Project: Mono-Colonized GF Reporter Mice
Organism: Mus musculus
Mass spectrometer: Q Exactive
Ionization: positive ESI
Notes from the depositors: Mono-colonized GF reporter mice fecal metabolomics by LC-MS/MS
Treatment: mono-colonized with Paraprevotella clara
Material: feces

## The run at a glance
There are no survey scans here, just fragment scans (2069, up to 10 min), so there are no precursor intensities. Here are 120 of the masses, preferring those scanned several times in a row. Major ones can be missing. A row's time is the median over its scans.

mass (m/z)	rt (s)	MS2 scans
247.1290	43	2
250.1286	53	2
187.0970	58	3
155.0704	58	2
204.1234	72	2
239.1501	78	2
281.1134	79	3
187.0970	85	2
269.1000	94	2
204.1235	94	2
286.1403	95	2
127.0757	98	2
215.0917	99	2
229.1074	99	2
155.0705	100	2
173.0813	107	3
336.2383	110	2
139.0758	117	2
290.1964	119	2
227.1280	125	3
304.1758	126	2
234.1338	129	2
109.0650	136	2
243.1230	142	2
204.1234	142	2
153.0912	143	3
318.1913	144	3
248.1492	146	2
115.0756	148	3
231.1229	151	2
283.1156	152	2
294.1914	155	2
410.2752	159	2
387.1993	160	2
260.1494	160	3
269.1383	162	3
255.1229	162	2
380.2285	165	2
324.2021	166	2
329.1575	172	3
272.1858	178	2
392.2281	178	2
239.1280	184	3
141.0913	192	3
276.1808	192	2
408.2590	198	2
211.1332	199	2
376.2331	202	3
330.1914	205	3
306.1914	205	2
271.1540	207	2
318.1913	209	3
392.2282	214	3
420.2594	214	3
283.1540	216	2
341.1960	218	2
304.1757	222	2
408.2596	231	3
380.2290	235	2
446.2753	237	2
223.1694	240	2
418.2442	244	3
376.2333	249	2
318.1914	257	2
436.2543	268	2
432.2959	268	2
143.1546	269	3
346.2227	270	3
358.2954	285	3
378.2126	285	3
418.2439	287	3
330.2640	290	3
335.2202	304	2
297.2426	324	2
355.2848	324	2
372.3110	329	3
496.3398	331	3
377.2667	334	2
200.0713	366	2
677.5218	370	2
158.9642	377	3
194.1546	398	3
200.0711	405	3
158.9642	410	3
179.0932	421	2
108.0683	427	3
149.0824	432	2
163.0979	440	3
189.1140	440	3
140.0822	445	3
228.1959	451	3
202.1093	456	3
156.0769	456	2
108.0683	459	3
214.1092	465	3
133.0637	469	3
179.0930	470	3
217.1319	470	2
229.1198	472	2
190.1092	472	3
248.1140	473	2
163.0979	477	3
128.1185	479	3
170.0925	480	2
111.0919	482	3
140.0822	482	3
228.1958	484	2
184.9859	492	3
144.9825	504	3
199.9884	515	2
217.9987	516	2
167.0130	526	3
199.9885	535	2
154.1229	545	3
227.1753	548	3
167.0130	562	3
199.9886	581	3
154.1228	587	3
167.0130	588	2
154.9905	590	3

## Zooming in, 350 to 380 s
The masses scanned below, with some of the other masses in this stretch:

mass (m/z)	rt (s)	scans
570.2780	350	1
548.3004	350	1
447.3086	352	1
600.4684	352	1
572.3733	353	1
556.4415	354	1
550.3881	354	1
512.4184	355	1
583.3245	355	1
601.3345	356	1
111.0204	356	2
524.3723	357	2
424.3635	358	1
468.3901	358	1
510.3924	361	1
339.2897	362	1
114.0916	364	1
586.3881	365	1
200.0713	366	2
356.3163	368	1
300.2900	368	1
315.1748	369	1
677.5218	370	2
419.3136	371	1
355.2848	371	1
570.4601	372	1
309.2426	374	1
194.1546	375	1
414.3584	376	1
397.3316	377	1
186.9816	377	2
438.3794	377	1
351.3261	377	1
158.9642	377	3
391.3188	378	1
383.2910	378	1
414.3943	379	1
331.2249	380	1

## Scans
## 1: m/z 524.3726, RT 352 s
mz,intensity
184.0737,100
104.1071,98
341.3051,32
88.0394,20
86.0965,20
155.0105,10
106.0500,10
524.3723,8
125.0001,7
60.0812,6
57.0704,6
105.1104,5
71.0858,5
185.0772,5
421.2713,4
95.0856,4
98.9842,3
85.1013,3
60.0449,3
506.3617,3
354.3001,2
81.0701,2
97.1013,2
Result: Fragment formulas: 184.0737 C5H15NO4P+, 104.1071 C5H14NO+. Level 3: LPC 18:0 | C26H54NO7P | [M+H]+.

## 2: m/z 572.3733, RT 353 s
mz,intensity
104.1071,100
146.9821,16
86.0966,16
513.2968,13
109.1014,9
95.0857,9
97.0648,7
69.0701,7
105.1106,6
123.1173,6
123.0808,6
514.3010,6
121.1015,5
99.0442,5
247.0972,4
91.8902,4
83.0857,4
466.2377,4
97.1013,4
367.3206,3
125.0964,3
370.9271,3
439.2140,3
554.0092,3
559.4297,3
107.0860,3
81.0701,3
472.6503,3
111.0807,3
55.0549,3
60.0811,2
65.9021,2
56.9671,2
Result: Fragments with one fitting formula: 109.1014 C8H13+, 104.1071 C5H14NO+, 97.0648 C6H9O+, 95.0857 C7H11+, 86.0966 C5H12N+. Ranked ion formulas (unconfirmed): C37H50NO4+, score 0.16.

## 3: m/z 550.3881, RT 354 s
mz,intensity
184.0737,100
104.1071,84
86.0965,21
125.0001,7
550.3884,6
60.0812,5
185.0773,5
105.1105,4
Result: Assigned product ions: 184.0737 C5H15NO4P+, 104.1071 C5H14NO+. lysophosphatidylcholine; LPC 20:1; C28H56NO7P; [M+H]+. Double-bond position and branching are not determined.

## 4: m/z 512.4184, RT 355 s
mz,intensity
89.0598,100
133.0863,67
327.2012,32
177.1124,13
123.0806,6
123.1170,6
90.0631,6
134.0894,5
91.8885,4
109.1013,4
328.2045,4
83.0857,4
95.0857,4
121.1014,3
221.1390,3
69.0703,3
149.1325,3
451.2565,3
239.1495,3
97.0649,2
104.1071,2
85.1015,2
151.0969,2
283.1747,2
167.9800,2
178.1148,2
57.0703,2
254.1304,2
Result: Assigned product ions: 327.2012 C14H31O8+, 133.0863 C6H13O3+, 89.0598 C4H9O2+. Ion C26H58NO8+, likely [M+NH4]+ of C26H54O8; structure open. Confidence 0.93. Class: Organooxygen compounds.

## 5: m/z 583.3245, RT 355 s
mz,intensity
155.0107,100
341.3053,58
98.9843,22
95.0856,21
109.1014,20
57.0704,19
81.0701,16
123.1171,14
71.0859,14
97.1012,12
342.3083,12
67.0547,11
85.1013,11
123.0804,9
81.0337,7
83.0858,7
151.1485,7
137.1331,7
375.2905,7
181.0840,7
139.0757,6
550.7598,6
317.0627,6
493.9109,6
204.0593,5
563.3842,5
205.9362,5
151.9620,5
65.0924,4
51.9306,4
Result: Fragments: 341.3053 C21H41O3+, 155.0107 C3H8O5P+, 98.9843 H4O4P+, 95.0856 C7H11+. Likely the lipid LPI 18:0 (C27H53O12P, [M+H-H2O]+). Confidence 0.79.

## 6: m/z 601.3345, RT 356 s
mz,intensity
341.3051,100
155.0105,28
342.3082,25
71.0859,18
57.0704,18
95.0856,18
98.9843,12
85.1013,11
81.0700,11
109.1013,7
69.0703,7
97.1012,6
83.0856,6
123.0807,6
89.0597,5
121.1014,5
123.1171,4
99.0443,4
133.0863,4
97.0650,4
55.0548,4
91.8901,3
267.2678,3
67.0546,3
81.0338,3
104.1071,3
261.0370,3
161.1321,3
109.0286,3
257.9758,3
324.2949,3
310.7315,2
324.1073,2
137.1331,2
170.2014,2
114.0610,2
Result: Comes out with scan 5, and the two masses fit one molecule, C27H53O12P, as [M+H-H2O]+ there and [M+H]+ here. A weak lead: LPI 18:0, C27H53O12P, [M+H]+. Confidence 0.52.

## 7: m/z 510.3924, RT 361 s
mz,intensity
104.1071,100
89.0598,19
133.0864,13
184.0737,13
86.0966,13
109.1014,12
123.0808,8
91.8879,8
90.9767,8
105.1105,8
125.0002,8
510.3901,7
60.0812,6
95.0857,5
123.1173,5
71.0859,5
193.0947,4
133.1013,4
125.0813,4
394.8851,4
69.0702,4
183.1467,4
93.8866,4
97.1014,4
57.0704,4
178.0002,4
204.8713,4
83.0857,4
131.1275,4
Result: Assigned product ions: 184.0737 C5H15NO4P+, 104.1071 C5H14NO+. Ion C26H57NO6P+, likely [M+H]+ of C26H56NO6P; structure open. Confidence 0.90.

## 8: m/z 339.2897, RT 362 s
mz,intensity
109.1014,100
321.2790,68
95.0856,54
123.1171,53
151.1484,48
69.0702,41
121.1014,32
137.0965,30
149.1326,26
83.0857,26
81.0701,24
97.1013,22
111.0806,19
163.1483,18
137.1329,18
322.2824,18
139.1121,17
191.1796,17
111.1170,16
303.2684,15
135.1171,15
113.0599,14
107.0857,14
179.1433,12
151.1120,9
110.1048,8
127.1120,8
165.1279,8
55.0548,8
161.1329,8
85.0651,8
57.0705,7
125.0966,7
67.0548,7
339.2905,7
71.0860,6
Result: Assigned product ions: 321.2790 C21H37O2+, 151.1484 C11H19+, 123.1171 C9H15+, 109.1014 C8H13+, 95.0856 C7H11+, 69.0702 C5H9+. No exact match. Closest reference: FA 18:2 ([M+H]+ 281.2475), shifted by +58.0419 (+C3H6O). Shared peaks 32, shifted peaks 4. So [M+H]+ of C21H38O3. The formula is firmer than the structure.

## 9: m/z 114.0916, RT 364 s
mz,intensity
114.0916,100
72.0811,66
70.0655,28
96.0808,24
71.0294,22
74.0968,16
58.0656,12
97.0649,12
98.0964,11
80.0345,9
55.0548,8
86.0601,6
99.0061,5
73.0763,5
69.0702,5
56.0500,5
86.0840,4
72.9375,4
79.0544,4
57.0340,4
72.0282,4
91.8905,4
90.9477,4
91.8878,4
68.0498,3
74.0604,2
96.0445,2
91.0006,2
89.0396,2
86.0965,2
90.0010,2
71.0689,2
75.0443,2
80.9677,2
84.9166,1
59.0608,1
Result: Fragment formulas: 97.0649 C6H9O+, 96.0808 C6H10N+, 72.0811 C4H10N+, 70.0655 C4H8N+, 58.0656 C3H8N+, 55.0548 C4H7+. Ion formula C6H12NO+; adduct and structure open. Confidence 1.00.

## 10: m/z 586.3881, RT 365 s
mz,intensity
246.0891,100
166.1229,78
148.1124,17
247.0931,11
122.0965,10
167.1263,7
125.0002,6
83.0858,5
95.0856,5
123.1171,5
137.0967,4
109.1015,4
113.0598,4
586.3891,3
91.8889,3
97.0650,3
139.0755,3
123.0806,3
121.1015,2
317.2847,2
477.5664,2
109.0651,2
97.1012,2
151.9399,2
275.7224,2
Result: Fragments with one fitting formula: 166.1229 C10H16NO+, 148.1124 C10H14N+, 122.0965 C8H12N+, 83.0858 C6H11+.

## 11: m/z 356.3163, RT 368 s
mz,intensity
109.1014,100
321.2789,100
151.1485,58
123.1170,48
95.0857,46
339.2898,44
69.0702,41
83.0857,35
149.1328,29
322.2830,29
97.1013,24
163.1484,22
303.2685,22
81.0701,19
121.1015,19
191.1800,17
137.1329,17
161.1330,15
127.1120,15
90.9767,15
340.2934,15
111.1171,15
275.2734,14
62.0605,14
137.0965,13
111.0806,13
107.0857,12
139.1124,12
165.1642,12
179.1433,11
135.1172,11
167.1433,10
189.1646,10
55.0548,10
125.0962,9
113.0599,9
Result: Assigned ions: 339.2898 C21H39O3+, 321.2789 C21H37O2+, 151.1485 C11H19+, 123.1170 C9H15+, 109.1014 C8H13+, 95.0857 C7H11+. Ion C21H42NO3+, likely [M+NH4]+ of C21H38O3; structure open. Confidence 0.96.

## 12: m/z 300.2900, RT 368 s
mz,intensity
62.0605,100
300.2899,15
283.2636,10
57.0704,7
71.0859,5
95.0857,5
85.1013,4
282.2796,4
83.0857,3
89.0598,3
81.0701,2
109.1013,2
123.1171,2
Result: Assigned ions: 283.2636 C18H35O2+, 95.0857 C7H11+, 85.1013 C6H13+, 71.0859 C5H11+, 62.0605 C2H8NO+, 57.0704 C4H9+. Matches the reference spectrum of Palmitoylethanolamide. Formula C18H37NO2, ion [M+H]+, structure CCCCCCCCCCCCCCCC(=O)NCCO. Branching and double-bond position are not determined by this spectrum.

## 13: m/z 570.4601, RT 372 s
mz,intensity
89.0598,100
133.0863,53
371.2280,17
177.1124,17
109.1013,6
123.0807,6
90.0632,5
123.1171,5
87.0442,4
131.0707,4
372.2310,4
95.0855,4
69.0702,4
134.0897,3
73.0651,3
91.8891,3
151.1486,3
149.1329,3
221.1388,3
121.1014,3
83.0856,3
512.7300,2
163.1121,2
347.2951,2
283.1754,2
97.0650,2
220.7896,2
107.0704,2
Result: Fragment formulas: 133.0863 C6H13O3+, 89.0598 C4H9O2+. Ion C29H64NO9+, likely [M+NH4]+ of C29H60O9; structure open. Confidence 0.94.
Ranked candidates for C29H60O9 [M+NH4]+: CCCCCCCCCCCC(C)OCCOCCOCCOCCOCCOCCOCCOCCO, p=26%; CCCCCCCCCCCCCOCCOCCOCCOCCOCCOCCOCCOCCO, p=14%; CCCCCCCCCCC(CC)OCCOCCOCCOCCOCCOCCOCCOCCO (in silico), p=4%; CCCCCCC(CCCCCC)OCCOCCOCCOCCOCCOCCOCCOCCO (in silico), p=3%; none of these, p=53%

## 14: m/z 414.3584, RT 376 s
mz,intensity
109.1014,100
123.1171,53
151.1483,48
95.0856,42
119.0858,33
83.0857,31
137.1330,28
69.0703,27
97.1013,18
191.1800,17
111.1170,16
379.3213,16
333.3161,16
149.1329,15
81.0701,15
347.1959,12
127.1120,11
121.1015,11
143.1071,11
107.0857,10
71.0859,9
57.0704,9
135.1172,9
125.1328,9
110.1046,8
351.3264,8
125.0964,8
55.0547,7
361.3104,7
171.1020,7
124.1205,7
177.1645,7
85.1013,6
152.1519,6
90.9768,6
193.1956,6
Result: Fragment formulas: 151.1483 C11H19+, 123.1171 C9H15+, 109.1014 C8H13+, 95.0856 C7H11+. Ion formula C24H48NO4+; adduct and structure open. Confidence 1.00.

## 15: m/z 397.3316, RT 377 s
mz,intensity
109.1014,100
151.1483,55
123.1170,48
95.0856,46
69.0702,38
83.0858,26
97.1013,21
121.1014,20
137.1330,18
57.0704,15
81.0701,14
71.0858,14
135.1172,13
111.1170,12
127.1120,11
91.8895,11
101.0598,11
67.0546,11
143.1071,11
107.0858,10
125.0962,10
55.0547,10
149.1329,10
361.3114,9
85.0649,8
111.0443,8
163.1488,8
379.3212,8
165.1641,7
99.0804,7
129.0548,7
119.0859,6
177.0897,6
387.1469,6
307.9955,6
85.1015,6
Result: Assigned product ions: 151.1483 C11H19+, 123.1170 C9H15+, 109.1014 C8H13+, 95.0856 C7H11+, 83.0858 C6H11+, 69.0702 C5H9+. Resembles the [M+H]+ spectrum of FA 22:1 (m/z 339.3258); the precursor differs by +C2H2O2. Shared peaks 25, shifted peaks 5. That gives C24H44O4 ([M+H]+). The scaffold is a hypothesis.

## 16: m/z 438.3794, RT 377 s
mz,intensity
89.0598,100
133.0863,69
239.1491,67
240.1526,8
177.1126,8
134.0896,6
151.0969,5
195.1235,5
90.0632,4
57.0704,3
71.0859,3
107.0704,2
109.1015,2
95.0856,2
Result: Peaks explained: 239.1491 C10H23O6+, 195.1235 C8H19O5+, 151.0969 C6H15O4+. Ion C23H52NO6+, likely [M+NH4]+ of C23H48O6; structure open. Confidence 0.90.
Ranked candidates for C23H48O6 [M+NH4]+: 2-[2-[2-[2-(2-tridecoxyethoxy)ethoxy]ethoxy]ethoxy]ethanol, CCCCCCCCCCCCCOCCOCCOCCOCCOCCO, p=13%; CCCCCCCCCCCC(C)OCCOCCOCCOCCOCCO (in silico), p=8%; CCCCCCCC(CCCCC)OCCOCCOCCOCCOCCO, p=3%; none of these, p=76%

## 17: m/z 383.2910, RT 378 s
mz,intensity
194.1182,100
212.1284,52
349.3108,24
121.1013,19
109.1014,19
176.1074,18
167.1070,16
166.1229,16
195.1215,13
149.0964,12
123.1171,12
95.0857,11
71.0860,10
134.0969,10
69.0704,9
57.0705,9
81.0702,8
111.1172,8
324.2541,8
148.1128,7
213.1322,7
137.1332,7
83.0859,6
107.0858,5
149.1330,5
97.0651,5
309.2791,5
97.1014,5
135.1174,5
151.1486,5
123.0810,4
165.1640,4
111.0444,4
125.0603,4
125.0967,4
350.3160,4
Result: Fragment formulas: 212.1284 C11H18NO3+, 194.1182 C11H16NO2+, 109.1014 C8H13+. Ion C21H39N2O4+, likely [M+NH4]+ of C21H35NO4; structure open. Confidence 0.98.

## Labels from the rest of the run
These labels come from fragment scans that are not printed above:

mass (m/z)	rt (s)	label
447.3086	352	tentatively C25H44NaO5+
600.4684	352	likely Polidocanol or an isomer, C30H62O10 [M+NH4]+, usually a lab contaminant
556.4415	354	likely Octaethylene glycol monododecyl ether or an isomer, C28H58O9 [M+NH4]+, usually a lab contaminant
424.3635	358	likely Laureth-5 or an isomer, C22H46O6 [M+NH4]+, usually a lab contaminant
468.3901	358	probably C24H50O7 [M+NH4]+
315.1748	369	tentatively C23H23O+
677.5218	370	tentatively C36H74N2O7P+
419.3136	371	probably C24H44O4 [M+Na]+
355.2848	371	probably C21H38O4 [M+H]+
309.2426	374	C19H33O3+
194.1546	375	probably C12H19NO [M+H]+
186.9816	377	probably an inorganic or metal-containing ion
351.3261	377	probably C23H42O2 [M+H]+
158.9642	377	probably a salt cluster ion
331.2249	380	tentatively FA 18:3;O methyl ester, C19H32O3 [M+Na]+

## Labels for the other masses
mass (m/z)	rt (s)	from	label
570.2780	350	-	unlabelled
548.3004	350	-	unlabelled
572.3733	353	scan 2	unlabelled
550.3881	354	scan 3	LPC 20:1, C28H56NO7P [M+H]+
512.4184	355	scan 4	probably C26H54O8 [M+NH4]+
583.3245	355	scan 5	likely LPI 18:0, C27H53O12P [M+H-H2O]+
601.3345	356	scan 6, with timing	probably [M+H]+ of the molecule that gives 583.3245 (likely LPI 18:0)
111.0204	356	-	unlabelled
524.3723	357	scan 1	LPC 18:0, C26H54NO7P [M+H]+
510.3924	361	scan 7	probably C26H56NO6P [M+H]+
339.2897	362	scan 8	probably C21H38O3 [M+H]+
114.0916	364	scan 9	C6H12NO+
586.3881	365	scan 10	unlabelled
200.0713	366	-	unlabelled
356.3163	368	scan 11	probably C21H38O3 [M+NH4]+
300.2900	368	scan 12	putatively Palmitoylethanolamide or an isomer, C18H37NO2 [M+H]+
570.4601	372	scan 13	probably C29H60O9 [M+NH4]+
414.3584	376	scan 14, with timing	probably [M+NH4]+ of the molecule that gives 397.3316 (C24H44O4)
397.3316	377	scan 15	probably C24H44O4 [M+H]+
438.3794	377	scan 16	probably C23H48O6 [M+NH4]+
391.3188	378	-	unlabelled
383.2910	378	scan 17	probably C21H35NO4 [M+NH4]+
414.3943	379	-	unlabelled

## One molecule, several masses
- At 355 s, 2 masses probably come from one molecule, likely LPI 18:0 (C27H53O12P): 583.3245 [M+H-H2O]+ and 601.3345 [M+H]+.
- At 377 s, 2 masses probably come from one molecule, C24H44O4: 397.3316 [M+H]+ and 414.3584 [M+NH4]+.